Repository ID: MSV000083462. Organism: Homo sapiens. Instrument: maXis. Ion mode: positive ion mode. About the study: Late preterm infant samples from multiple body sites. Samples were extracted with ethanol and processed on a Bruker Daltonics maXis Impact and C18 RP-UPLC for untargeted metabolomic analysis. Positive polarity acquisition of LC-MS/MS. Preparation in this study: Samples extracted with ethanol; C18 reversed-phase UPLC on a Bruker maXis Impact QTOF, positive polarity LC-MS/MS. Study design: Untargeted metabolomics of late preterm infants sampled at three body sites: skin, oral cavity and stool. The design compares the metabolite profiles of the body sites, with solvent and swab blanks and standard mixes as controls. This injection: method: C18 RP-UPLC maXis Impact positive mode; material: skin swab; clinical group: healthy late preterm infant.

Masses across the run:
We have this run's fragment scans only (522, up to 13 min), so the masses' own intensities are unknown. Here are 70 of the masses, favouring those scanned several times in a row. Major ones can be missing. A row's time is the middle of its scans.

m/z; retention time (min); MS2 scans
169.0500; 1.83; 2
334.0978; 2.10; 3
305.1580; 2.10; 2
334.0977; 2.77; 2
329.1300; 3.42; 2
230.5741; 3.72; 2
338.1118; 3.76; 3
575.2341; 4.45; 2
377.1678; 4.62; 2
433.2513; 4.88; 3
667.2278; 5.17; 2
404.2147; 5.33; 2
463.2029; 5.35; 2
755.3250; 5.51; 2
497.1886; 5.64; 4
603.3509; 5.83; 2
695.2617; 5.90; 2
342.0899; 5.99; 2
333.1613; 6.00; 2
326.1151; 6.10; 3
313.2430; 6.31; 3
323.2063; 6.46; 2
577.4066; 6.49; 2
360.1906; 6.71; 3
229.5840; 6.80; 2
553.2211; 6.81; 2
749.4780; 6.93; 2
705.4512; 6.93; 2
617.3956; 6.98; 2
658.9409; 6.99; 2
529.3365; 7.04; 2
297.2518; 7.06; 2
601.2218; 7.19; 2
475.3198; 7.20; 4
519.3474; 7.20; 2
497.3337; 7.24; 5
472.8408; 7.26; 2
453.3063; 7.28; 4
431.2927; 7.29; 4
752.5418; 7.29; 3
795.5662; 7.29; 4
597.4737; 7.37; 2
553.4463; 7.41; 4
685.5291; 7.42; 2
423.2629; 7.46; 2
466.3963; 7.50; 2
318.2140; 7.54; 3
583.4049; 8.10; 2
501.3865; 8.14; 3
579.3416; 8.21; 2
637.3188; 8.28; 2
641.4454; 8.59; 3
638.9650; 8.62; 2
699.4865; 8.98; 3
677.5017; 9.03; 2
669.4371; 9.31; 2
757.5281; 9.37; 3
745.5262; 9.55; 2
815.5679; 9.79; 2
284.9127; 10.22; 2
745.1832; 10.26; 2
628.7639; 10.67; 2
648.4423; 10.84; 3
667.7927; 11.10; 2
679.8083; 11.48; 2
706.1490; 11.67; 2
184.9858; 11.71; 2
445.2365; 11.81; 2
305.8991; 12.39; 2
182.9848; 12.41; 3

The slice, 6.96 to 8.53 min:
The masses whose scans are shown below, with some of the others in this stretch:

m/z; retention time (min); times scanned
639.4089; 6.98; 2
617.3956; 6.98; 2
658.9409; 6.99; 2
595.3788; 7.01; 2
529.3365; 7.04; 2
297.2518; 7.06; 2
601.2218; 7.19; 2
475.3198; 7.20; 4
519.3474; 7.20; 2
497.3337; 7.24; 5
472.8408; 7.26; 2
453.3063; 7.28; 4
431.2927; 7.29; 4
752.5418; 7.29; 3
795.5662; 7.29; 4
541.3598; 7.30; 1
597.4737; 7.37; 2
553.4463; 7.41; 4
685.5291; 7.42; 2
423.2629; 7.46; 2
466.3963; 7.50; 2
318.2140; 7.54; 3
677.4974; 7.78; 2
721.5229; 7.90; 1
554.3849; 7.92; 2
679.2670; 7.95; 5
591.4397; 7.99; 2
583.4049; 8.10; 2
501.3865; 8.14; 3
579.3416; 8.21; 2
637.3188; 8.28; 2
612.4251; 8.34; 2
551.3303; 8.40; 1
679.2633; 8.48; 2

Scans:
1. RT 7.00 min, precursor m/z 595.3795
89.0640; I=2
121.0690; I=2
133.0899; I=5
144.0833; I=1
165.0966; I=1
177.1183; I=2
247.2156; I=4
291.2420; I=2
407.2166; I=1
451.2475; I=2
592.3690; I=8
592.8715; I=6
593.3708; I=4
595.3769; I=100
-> Ion formula probably C31H56NaO9+. This scan alone may not settle the call.

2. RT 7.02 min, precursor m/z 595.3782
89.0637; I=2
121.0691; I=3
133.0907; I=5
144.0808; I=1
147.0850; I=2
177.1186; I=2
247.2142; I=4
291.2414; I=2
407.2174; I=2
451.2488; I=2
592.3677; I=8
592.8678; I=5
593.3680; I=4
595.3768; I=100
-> Ion formula probably C31H56NaO9+. This scan alone may not settle the call.

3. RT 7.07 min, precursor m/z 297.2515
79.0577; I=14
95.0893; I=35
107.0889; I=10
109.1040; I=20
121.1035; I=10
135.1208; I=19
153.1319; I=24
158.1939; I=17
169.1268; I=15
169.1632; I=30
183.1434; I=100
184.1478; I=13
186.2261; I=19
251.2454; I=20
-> Precursor loses CH2O2 to 251.2454.

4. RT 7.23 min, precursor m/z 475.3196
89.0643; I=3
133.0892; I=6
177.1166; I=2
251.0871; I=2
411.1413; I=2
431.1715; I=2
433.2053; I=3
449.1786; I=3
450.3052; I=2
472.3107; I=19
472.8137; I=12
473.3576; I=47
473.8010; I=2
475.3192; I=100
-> Ion formula probably C27H43N2O5+. This spectrum alone may not be enough to confirm it.

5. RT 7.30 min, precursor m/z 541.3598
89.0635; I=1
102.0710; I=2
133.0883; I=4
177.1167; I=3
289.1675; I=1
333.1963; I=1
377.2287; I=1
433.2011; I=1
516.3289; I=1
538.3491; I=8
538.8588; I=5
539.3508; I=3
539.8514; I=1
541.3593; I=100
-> Ion formula probably C26H53O11+. This spectrum alone may not be enough to confirm it.

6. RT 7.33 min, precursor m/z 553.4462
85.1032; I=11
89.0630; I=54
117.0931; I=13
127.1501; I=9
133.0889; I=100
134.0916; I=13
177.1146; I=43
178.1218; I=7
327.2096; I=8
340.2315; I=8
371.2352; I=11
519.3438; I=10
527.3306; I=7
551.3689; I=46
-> Ion formula probably C28H61N2O8+. Another ion of the same compound would help confirm this.
Peaks: 85.1032: C6H13+; 117.0931: C6H13O2+; 127.1501: C9H19+; 178.1218: C11H16NO+; 327.2096: C13H31N2O7+; 340.2315: C15H34NO7+; 371.2352: C15H35N2O8+ (loss of C13H26)

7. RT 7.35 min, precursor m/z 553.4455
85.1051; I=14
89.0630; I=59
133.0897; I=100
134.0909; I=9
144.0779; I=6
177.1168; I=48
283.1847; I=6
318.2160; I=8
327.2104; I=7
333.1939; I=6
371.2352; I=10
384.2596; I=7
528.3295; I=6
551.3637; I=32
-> Ion formula probably C28H61N2O8+. Another ion of the same compound would help confirm this.
Peaks: 283.1847: C11H27N2O6+; 327.2104: C13H31N2O7+; 371.2352: C15H35N2O8+ (loss of C13H26); 384.2596: C17H38NO8+ (loss of C11H23N)

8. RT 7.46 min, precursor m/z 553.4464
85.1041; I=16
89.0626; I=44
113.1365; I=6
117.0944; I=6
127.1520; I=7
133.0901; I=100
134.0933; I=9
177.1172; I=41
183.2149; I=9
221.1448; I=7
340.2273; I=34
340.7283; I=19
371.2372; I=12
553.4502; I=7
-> Ion formula probably C28H61N2O8+. Another ion of the same compound would help confirm this.
Peaks: 371.2372: C15H35N2O8+ (loss of C13H26)

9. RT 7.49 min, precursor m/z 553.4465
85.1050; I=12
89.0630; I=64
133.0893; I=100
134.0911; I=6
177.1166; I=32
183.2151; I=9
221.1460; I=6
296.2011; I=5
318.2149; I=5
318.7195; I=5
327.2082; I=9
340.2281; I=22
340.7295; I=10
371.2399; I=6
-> Ion formula probably C28H61N2O8+. Another ion of the same compound would help confirm this.
Peaks: 296.2011: C20H26NO+; 371.2399: C15H35N2O8+ (loss of C13H26)

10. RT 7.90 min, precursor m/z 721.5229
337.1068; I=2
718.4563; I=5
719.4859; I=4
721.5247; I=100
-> Ion formula C40H74NaO9+; adduct and structure open. Another ion of the same compound would help confirm this.

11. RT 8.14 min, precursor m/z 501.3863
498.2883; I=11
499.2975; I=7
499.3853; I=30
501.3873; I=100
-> Ion formula probably C30H54NaO4+. Another ion of the same compound would help confirm this.

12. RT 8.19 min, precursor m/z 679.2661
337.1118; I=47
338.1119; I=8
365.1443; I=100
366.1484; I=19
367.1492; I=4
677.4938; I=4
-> Tentative formulas, best first: C33H43O15+, score 0.09.

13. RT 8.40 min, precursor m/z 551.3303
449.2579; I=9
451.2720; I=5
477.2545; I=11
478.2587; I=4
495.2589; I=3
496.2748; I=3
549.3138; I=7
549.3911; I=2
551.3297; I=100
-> Ion formula probably C33H44FN2O4+. This scan alone may not settle the call.
Peaks: 477.2545: C29H34FN2O3+ (loss of C4H10O); 551.3297: precursor
Structure candidates for C33H43FN2O4 [M+H]+, most likely first: Cc1nc2c(cc(C3CCC(C)(C)CC3)n2C)c(-c2cc(F)c3c(c2C)CCCO3)c1C(OC(C)(C)C)C(=O)O: 0.27; none of these: 0.73

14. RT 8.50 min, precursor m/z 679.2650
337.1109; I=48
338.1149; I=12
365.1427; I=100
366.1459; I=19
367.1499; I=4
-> Tentative formulas, best first: C33H43O15+, score 0.18.

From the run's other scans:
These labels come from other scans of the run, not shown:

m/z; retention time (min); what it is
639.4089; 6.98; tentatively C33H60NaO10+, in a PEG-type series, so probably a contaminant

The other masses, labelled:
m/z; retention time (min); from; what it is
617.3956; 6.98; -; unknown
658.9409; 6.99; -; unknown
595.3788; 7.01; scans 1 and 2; tentatively C31H56NaO9+, in a PEG-type series, so probably a contaminant
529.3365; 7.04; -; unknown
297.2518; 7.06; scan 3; unknown
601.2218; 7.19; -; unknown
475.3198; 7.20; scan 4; tentatively C27H43N2O5+
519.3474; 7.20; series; probably an ethoxylated polymer, in a series 44.026 Da apart in neutral mass
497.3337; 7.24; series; probably an ethoxylated polymer, in a series 44.026 Da apart in neutral mass
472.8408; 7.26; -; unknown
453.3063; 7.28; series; probably an ethoxylated polymer, in a series 44.026 Da apart in neutral mass
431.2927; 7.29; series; probably an ethoxylated polymer, in a series 44.026 Da apart in neutral mass
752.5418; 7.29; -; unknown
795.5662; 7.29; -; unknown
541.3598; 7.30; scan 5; tentatively C26H53O11+, in a PEG-type series, so probably a contaminant
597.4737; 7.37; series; probably an ethoxylated polymer, in a series 44.026 Da apart in neutral mass
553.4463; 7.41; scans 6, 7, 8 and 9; tentatively C28H61N2O8+
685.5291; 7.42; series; probably an ethoxylated polymer, in a series 44.026 Da apart in neutral mass
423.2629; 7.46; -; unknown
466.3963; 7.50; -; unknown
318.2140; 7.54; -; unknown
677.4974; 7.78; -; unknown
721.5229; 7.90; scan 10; probably C40H74NaO9+
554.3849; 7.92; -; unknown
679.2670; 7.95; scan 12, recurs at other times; unknown (perhaps background, or a peak's tail)
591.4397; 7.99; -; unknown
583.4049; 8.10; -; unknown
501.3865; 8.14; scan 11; tentatively C30H54NaO4+
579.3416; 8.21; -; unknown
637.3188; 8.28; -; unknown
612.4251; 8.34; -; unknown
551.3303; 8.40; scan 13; tentatively C33H44FN2O4+
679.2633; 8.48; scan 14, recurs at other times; unknown (perhaps background, or a peak's tail)